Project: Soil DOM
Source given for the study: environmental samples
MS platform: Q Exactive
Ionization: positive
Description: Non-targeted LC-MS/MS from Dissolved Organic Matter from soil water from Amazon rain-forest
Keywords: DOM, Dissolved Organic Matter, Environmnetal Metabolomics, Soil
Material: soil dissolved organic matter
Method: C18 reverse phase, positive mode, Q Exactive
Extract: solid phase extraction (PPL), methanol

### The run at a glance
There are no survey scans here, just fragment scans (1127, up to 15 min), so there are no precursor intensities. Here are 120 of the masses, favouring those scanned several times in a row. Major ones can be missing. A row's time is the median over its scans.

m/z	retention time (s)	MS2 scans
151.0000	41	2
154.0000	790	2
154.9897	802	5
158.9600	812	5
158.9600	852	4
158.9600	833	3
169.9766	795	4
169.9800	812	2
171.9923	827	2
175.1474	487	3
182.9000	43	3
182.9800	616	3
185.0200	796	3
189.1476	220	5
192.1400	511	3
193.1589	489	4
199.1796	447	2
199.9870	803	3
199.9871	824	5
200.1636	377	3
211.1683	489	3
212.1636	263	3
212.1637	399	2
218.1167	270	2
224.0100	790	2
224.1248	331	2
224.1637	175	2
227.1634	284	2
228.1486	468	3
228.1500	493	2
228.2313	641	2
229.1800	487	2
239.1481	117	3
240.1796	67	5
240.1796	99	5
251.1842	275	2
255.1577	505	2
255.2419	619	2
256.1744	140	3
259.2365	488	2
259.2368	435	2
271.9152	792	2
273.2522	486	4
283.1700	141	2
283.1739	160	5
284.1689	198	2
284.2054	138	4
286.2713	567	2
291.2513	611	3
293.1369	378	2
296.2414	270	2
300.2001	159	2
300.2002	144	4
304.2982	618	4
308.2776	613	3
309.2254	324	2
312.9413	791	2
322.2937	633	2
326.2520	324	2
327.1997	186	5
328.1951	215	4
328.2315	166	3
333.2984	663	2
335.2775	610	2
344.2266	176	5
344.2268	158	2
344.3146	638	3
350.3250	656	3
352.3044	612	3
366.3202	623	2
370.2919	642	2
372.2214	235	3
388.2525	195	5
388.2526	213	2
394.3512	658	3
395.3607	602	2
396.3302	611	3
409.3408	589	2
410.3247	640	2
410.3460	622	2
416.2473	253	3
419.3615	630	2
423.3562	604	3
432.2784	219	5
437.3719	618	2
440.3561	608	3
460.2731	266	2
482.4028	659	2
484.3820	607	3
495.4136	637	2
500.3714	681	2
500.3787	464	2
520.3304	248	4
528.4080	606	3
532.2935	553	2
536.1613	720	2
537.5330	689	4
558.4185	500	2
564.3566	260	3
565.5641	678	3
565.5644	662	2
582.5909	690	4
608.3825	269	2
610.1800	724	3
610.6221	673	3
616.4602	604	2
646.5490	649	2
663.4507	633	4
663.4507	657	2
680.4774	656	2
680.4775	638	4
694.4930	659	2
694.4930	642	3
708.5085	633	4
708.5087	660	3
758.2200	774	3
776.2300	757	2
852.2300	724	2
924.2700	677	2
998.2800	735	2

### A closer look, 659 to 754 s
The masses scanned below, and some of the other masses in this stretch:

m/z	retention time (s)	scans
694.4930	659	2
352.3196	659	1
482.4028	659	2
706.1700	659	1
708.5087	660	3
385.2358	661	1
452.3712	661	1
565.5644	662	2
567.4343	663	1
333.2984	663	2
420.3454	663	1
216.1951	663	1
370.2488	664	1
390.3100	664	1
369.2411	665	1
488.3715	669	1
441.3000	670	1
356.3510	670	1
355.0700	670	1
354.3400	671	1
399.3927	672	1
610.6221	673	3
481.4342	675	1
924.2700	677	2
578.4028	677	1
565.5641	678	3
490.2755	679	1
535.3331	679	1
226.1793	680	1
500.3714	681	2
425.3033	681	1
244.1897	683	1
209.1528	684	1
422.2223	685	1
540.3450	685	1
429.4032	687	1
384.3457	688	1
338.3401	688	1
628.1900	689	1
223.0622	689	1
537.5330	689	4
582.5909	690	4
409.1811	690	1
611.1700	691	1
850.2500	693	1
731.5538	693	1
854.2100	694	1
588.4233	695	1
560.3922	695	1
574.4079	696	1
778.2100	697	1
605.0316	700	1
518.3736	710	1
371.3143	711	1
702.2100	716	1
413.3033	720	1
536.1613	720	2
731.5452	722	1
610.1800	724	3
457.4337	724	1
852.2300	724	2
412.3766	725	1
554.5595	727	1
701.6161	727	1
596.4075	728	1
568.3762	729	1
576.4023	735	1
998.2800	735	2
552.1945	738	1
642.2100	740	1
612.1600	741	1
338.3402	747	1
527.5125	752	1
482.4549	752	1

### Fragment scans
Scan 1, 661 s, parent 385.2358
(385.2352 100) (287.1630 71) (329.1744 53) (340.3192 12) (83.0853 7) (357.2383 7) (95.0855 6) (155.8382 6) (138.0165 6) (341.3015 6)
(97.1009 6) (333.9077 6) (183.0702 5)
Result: Ion formula C24H33O4+; adduct and structure open. Estimated probability 0.95.
Fragment ions:
83.0853: C6H11+
95.0855: C7H11+
97.1009: C7H13+
287.1630: C18H23O3+ loss of C6H10O
329.1744: C20H25O4+ loss of C4H8
385.2352: C24H33O4+ precursor
Chance of each structure for C24H32O4 [M+H]+:
CC(=O)Oc1c(C)c2c3c(c1OC(C)=O)C(C)CCC3C(C)CC2C=C(C)C 12%
not listed 88%

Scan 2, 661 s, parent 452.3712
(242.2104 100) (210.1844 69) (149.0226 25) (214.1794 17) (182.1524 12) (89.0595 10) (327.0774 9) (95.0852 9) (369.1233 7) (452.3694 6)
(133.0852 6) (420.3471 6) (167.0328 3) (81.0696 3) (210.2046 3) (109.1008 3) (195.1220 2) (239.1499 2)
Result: Ion formula probably C27H50NO4+. Estimated probability 0.84.
Fragment ions:
95.0852: C7H11+
149.0226: C8H5O3+
182.1524: C11H20NO+
210.1844: C13H24NO+
214.1794: C12H24NO2+
242.2104: C14H28NO2+
452.3694: C27H50NO4+ precursor

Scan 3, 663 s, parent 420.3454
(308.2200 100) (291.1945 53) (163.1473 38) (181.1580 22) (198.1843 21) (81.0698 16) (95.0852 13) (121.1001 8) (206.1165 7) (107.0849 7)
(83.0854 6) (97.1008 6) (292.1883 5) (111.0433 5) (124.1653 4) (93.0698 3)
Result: Ion C26H46NO3+, likely [M+H]+ of C26H45NO3; structure open. Estimated probability 0.85.
Fragment ions:
81.0698: C6H9+
83.0854: C6H11+
95.0852: C7H11+
97.1008: C7H13+
107.0849: C8H11+
111.0433: C6H7O2+
121.1001: C9H13+
163.1473: C12H19+
181.1580: C12H21O+
198.1843: C12H24NO+
206.1165: C12H16NO2+
291.1945: C18H27O3+
308.2200: C18H30NO3+

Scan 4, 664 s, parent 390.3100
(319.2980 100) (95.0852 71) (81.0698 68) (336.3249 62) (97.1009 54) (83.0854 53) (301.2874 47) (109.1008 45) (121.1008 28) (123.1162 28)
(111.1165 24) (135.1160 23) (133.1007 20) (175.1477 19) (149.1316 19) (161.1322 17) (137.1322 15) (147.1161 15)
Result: Ion C23H40N3O2+; neutral C23H39N3O2, RDBE 6; structure open.
Fragment ions:
81.0698: C6H9+
83.0854: C6H11+
95.0852: C7H11+
97.1009: C7H13+
109.1008: C8H13+
111.1165: C8H15+
121.1008: C9H13+
123.1162: C9H15+
133.1007: C10H13+
135.1160: C10H15+
137.1322: C10H17+
147.1161: C11H15+
149.1316: C11H17+
161.1322: C12H17+
175.1477: C13H19+
301.2874: C22H37+ loss of CH3N3O2
319.2980: C22H39O+ loss of CHN3O

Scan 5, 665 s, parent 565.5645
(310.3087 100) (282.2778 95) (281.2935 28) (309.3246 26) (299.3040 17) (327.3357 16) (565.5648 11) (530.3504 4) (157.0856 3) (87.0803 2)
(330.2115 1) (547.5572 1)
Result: Ion formula C36H73N2O2+; adduct and structure open. Estimated probability 1.00.
Fragment ions:
281.2935: C18H37N2+
282.2778: C18H36NO+
299.3040: C18H39N2O+
309.3246: C20H41N2+
310.3087: C20H40NO+
327.3357: C20H43N2O+
565.5648: C36H73N2O2+ precursor

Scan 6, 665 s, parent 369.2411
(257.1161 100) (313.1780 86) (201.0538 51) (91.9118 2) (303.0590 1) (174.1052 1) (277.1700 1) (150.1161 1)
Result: Ion formula C24H33O3+; adduct and structure open. Estimated probability 0.97.
Fragment ions:
201.0538: C12H9O3+
257.1161: C16H17O3+
313.1780: C20H25O3+ loss of C4H8

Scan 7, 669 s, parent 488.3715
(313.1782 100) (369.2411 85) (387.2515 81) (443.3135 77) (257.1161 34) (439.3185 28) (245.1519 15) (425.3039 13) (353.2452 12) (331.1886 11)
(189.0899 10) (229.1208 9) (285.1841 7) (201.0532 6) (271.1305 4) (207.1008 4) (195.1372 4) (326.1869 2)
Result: Ion formula probably C30H50NO4+. Estimated probability 0.83.
Fragment ions:
189.0899: C12H13O2+
201.0532: C12H9O3+
207.1008: C12H15O3+
229.1208: C15H17O2+
245.1519: C16H21O2+
257.1161: C16H17O3+
285.1841: C19H25O2+
331.1886: C20H27O4+
387.2515: C24H35O4+
425.3039: C28H41O3+
439.3185: C29H43O3+
443.3135: C28H43O4+ loss of C2H7N

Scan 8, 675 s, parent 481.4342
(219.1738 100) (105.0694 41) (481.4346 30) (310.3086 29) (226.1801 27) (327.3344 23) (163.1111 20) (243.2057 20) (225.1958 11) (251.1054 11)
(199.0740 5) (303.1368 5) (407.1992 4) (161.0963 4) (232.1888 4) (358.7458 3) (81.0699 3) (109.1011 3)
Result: Ion C29H57N2O3+, likely [M+H]+ of C29H56N2O3; structure open. Estimated probability 0.79.
Fragment ions:
105.0694: C8H9+
161.0963: C11H13O+
163.1111: C11H15O+
219.1738: C15H23O+
225.1958: C13H25N2O+
226.1801: C13H24NO2+
243.2057: C13H27N2O2+
310.3086: C20H40NO+
481.4346: C29H57N2O3+ precursor

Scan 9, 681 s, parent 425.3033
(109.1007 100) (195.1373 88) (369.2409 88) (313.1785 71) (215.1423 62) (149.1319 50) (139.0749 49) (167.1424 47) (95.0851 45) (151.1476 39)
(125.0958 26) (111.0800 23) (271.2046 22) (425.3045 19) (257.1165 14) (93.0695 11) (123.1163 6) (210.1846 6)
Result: Ion formula C28H41O3+; adduct and structure open. Estimated probability 0.93.
Fragment ions:
93.0695: C7H9+
95.0851: C7H11+
109.1007: C8H13+
111.0800: C7H11O+
123.1163: C9H15+
125.0958: C8H13O+
139.0749: C8H11O2+
149.1319: C11H17+
151.1476: C11H19+
167.1424: C11H19O+
195.1373: C12H19O2+
215.1423: C15H19O+
257.1165: C16H17O3+
271.2046: C19H27O+
313.1785: C20H25O3+
369.2409: C24H33O3+ loss of C4H8
425.3045: C28H41O3+ precursor

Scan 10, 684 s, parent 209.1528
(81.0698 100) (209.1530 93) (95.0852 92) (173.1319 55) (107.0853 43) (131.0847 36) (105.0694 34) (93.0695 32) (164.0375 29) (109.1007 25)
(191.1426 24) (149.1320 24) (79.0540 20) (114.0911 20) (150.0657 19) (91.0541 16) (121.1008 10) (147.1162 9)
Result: Ion formula C13H21O2+; adduct and structure open. Estimated probability 1.00.
Fragment ions:
79.0540: C6H7+
81.0698: C6H9+
91.0541: C7H7+
93.0695: C7H9+
95.0852: C7H11+
105.0694: C8H9+
107.0853: C8H11+
109.1007: C8H13+
121.1008: C9H13+ loss of C4H8O2
131.0847: C10H11+
147.1162: C11H15+ loss of C2H6O2
149.1320: C11H17+ loss of C2H4O2
173.1319: C13H17+ loss of 2 H2O
191.1426: C13H19O+ loss of H2O
209.1530: C13H21O2+ precursor

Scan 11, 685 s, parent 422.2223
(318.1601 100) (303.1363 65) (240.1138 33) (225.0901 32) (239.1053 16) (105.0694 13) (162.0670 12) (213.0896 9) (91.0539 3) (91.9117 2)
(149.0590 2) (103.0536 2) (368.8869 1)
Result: Fragments with one fitting formula: 105.0694 C8H9+. Formula candidates: C26H33NO2P+ 0.18. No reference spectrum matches.

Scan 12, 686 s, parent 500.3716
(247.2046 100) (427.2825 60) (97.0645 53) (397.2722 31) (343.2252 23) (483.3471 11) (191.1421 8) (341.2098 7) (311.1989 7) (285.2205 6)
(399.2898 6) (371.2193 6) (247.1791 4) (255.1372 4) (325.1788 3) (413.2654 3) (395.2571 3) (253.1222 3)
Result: Ion formula C31H50NO4+; adduct and structure open. Estimated probability 0.97.
Fragment ions:
97.0645: C6H9O+
191.1421: C13H19O+
247.2046: C17H27O+
285.2205: C20H29O+
311.1989: C21H27O2+
341.2098: C22H29O3+
343.2252: C22H31O3+
371.2193: C23H31O4+
397.2722: C26H37O3+
427.2825: C27H39O4+ loss of C4H11N

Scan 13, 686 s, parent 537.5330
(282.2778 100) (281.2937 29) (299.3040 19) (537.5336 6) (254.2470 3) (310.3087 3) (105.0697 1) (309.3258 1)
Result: Ion formula C34H69N2O2+; adduct and structure open. Estimated probability 1.00.
Fragment ions:
281.2937: C18H37N2+
282.2778: C18H36NO+
299.3040: C18H39N2O+
537.5336: C34H69N2O2+ precursor

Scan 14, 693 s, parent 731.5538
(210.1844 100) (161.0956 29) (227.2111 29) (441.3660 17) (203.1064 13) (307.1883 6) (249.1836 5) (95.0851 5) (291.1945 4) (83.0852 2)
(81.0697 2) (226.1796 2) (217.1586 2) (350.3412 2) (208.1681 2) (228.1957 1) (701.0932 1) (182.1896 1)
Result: Formula candidates: C43H75N2O7+ 0.36. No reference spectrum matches.

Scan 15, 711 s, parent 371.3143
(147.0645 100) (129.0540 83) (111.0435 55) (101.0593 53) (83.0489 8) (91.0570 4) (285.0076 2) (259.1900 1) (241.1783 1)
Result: C22H42O4, [M+H]+: Di(2-ethylhexyl) adipate or an isomer (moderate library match). C(OC(=O)CCCCC(=O)OCC(CC)CCCC)C(CC)CCCC.
Fragment ions:
101.0593: C5H9O2+
111.0435: C6H7O2+
129.0540: C6H9O3+
147.0645: C6H11O4+
241.1783: C14H25O3+
259.1900: C14H27O4+

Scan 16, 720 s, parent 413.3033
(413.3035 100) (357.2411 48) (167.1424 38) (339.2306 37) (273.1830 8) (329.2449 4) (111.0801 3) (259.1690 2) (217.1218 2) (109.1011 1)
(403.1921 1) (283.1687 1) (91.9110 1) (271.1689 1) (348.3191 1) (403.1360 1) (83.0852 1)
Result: Ion formula C27H41O3+; adduct and structure open. Estimated probability 0.99.
Fragment ions:
111.0801: C7H11O+
167.1424: C11H19O+
273.1830: C18H25O2+
339.2306: C23H31O2+ loss of C4H10O
357.2411: C23H33O3+ loss of C4H8
413.3035: C27H41O3+ precursor

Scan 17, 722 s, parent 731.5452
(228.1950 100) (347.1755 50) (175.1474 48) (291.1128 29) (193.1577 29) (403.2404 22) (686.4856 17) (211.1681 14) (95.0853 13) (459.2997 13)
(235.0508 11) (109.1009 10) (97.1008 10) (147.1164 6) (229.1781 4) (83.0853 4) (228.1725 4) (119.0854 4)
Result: Fragments with one fitting formula: 147.1164 C11H15+, 109.1009 C8H13+, 97.1008 C7H13+, 95.0853 C7H11+. Formula: undetermined. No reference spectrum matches.

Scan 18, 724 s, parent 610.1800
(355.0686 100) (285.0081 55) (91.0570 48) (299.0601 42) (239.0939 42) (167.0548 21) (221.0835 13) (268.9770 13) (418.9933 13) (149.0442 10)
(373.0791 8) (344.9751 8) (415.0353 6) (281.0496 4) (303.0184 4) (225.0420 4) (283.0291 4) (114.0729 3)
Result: Likely siloxane background ion. Estimated probability 0.95.

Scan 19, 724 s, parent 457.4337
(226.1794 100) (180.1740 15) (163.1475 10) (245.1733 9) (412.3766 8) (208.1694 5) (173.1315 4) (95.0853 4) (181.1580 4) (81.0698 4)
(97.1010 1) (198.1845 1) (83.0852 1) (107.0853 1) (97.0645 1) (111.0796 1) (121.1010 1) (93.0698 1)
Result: Ion formula probably C27H57N2O3+. Estimated probability 0.69.
Fragment ions:
95.0853: C7H11+
163.1475: C12H19+
173.1315: C13H17+
180.1740: C12H22N+
208.1694: C13H22NO+
226.1794: C13H24NO2+
412.3766: C25H50NO3+ loss of C2H7N

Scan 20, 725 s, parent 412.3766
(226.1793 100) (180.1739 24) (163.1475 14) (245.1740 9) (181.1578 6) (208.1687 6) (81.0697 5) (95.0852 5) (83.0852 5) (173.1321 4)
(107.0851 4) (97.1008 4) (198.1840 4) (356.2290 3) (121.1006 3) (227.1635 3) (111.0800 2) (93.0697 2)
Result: Ion C25H50NO3+, likely [M+H]+ of C25H49NO3; structure open. Estimated probability 0.94.
Fragment ions:
81.0697: C6H9+
83.0852: C6H11+
95.0852: C7H11+
163.1475: C12H19+
173.1321: C13H17+
180.1739: C12H22N+
181.1578: C12H21O+
208.1687: C13H22NO+
226.1793: C13H24NO2+
Chance of each structure for C25H49NO3 [M+H]+:
CCCCCCCCCCCCOC(=O)CCCCCCCCCCCC(N)=O (in silico) 9%
CCCCCCCCCCCCNC(=O)CCCCCCCCCCCC(=O)O (in silico) 7%
not listed 84%

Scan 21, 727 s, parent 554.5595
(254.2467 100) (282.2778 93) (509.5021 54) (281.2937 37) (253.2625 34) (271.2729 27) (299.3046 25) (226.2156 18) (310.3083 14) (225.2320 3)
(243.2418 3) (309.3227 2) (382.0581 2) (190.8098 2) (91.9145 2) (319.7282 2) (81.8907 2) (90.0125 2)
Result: Ion formula probably C34H72N3O2+. Another ion of the same compound would help confirm this. Estimated probability 0.66.
Fragment ions:
226.2156: C14H28NO+
253.2625: C16H33N2+
254.2467: C16H32NO+
271.2729: C16H35N2O+
281.2937: C18H37N2+
282.2778: C18H36NO+
299.3046: C18H39N2O+
310.3083: C20H40NO+
509.5021: C32H65N2O2+ loss of C2H7N

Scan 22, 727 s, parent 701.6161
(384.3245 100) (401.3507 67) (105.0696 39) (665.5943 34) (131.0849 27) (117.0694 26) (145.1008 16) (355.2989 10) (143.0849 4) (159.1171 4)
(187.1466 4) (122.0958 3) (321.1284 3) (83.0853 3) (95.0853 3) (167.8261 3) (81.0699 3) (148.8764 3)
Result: [M+H]+ of C44H80N2O4; a weak lead is CCCCCCC(O)CCCCCCCCCCC(=O)NCc1cccc(CNC(=O)CCCCCCCCCCC(O)CCCCCC)c1 or something close to it. Estimated probability 0.53. Likely class: Fatty Acyls.
Fragment ions:
105.0696: C8H9+
117.0694: C9H9+
131.0849: C10H11+
143.0849: C11H11+
145.1008: C11H13+
355.2989: C25H39O+
384.3245: C26H42NO+
401.3507: C26H45N2O+
665.5943: C44H77N2O2+ loss of 2 H2O

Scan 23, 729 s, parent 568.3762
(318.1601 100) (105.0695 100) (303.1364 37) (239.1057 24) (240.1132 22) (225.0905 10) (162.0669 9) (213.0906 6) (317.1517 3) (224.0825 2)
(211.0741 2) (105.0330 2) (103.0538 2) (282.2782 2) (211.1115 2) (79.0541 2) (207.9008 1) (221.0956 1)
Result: Formula candidates: C38H50NO3+ 0.72. If right, neutral C38H49NO3, [M+H]+. If C38H50NO3+: assigned ions: 303.1364 C21H19O2+, 239.1057 C16H15O2+, 225.0905 C15H13O2+, 213.0906 C14H13O2+, 105.0695 C8H9+. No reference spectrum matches.

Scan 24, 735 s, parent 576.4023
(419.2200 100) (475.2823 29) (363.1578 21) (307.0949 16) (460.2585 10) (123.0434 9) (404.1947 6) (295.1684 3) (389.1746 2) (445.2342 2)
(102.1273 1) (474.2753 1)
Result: Formula candidates: C37H54NO4+ 0.84. If C37H54NO4+: peaks explained: 475.2823 C31H39O4+, 419.2200 C27H31O4+, 363.1578 C23H23O4+, 307.0949 C19H15O4+, 123.0434 C7H7O2+. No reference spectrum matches.

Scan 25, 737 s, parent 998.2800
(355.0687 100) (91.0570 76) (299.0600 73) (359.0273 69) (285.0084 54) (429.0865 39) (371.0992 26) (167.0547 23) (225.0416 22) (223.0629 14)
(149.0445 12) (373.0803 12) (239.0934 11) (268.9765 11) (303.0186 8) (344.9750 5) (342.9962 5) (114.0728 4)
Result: Likely siloxane background ion. Estimated probability 0.95.

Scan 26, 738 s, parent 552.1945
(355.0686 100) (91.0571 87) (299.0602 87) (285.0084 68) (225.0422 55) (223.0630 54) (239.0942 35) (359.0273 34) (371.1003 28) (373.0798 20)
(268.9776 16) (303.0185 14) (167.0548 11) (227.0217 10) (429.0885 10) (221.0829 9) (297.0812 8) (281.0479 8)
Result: Likely siloxane background ion. Estimated probability 0.95.

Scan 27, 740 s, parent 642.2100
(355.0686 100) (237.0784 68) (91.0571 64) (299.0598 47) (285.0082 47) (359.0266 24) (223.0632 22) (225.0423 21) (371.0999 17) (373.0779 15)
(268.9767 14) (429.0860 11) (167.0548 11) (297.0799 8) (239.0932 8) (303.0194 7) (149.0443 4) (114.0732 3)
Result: Likely siloxane background ion. Estimated probability 0.95.

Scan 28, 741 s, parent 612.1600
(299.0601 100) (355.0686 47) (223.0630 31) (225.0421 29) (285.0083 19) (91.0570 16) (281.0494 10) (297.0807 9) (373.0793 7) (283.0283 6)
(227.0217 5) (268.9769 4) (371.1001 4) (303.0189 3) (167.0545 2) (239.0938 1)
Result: Likely siloxane background ion. Estimated probability 0.95.

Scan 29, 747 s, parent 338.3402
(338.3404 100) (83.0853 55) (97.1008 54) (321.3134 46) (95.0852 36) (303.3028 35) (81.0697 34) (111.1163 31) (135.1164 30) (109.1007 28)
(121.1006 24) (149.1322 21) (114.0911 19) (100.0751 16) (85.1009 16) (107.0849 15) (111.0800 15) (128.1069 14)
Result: Ion C22H44NO+, likely [M+H]+ of C22H43NO; structure open. Estimated probability 0.98. Likely class: Fatty Acyls.
Fragment ions:
81.0697: C6H9+
83.0853: C6H11+
85.1009: C6H13+
95.0852: C7H11+
97.1008: C7H13+
100.0751: C5H10NO+
107.0849: C8H11+
109.1007: C8H13+
111.0800: C7H11O+
111.1163: C8H15+
114.0911: C6H12NO+
121.1006: C9H13+
128.1069: C7H14NO+
135.1164: C10H15+
149.1322: C11H17+
303.3028: C22H39+ loss of H2O + NH3
321.3134: C22H41O+ loss of NH3
338.3404: C22H44NO+ precursor

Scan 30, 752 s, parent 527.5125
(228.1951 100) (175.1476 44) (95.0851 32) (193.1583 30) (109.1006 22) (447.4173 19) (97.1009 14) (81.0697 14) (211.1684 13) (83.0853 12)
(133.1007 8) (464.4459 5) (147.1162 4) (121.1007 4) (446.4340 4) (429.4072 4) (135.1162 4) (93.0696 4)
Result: Formula candidates: C32H67N2O3+ 0.69. If right, neutral C32H66N2O3, [M+H]+. If C32H67N2O3+: assigned product ions: 464.4459 C30H58NO2+, 228.1951 C13H26NO2+, 211.1684 C13H23O2+, 193.1583 C13H21O+, 175.1476 C13H19+, 147.1162 C11H15+, 133.1007 C10H13+, 109.1006 C8H13+, 97.1009 C7H13+, 95.0851 C7H11+, 83.0853 C6H11+, 81.0697 C6H9+. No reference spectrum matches.

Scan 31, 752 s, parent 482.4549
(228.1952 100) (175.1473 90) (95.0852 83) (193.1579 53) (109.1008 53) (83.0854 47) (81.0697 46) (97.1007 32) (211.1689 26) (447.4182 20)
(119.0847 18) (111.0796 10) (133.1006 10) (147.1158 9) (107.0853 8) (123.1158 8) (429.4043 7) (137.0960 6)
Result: Ion C30H60NO3+; neutral C30H59NO3, RDBE 2; structure open.
Fragment ions:
81.0697: C6H9+
83.0854: C6H11+
95.0852: C7H11+
97.1007: C7H13+
107.0853: C8H11+
109.1008: C8H13+
111.0796: C7H11O+
119.0847: C9H11+
123.1158: C9H15+
133.1006: C10H13+
137.0960: C9H13O+
147.1158: C11H15+
175.1473: C13H19+
193.1579: C13H21O+
211.1689: C13H23O2+
228.1952: C13H26NO2+
447.4182: C30H55O2+ loss of H2O + NH3

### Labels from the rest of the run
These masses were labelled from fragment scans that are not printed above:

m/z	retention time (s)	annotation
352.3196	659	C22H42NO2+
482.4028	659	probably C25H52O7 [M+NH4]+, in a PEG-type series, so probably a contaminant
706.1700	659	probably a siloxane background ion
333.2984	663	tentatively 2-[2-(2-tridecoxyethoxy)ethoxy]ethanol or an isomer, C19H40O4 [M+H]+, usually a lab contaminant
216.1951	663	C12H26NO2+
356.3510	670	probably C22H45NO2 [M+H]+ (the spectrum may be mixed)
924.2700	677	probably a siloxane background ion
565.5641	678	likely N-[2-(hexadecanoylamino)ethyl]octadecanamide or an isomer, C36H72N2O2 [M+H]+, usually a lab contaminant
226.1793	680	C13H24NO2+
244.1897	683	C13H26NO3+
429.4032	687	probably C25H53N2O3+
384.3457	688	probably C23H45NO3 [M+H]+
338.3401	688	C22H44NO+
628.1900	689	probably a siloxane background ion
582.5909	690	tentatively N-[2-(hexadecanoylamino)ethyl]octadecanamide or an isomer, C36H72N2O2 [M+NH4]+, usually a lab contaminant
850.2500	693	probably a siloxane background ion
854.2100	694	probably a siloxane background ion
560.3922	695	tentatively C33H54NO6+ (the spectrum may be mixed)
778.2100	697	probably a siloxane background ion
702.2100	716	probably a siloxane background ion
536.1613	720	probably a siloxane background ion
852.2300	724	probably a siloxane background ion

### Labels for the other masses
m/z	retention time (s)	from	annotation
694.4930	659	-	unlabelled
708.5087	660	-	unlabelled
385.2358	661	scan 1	C24H33O4+
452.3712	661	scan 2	tentatively C27H50NO4+
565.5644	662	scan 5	C36H73N2O2+
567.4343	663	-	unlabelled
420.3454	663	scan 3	probably C26H45NO3 [M+H]+
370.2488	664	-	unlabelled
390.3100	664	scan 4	C23H40N3O2+
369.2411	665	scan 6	C24H33O3+
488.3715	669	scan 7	tentatively C30H50NO4+
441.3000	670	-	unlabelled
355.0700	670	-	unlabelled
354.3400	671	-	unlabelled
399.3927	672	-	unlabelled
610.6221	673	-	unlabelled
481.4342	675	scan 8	probably C29H56N2O3 [M+H]+
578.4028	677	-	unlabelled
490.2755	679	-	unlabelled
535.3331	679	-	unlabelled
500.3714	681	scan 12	C31H50NO4+
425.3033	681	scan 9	C28H41O3+
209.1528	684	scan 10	C13H21O2+
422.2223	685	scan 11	unlabelled
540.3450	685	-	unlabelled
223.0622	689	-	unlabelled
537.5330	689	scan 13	C34H69N2O2+
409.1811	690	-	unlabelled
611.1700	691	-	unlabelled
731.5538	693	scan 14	unlabelled
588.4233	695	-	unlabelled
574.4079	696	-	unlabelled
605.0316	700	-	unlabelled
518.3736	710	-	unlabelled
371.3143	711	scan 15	tentatively Di(2-ethylhexyl) adipate or an isomer, C22H42O4 [M+H]+, usually a lab contaminant
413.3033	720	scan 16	C27H41O3+
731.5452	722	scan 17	unlabelled
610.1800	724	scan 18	probably a siloxane background ion
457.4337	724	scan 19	tentatively C27H57N2O3+
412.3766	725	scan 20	probably C25H49NO3 [M+H]+
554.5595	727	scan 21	tentatively C34H72N3O2+
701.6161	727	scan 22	tentatively CCCCCCC(O)CCCCCCCCCCC(=O)NCc1cccc(CNC(=O)CCCCCCCCCCC(O)CCCCCC)c1 or an isomer, C44H80N2O4 [M+H]+, usually a lab contaminant
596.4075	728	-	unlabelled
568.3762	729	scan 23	unlabelled
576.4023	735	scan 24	unlabelled
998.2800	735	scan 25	probably a siloxane background ion
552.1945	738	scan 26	probably a siloxane background ion
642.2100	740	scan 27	probably a siloxane background ion
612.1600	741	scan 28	probably a siloxane background ion
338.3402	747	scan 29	probably C22H43NO [M+H]+
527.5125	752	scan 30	unlabelled
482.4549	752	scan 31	C30H60NO3+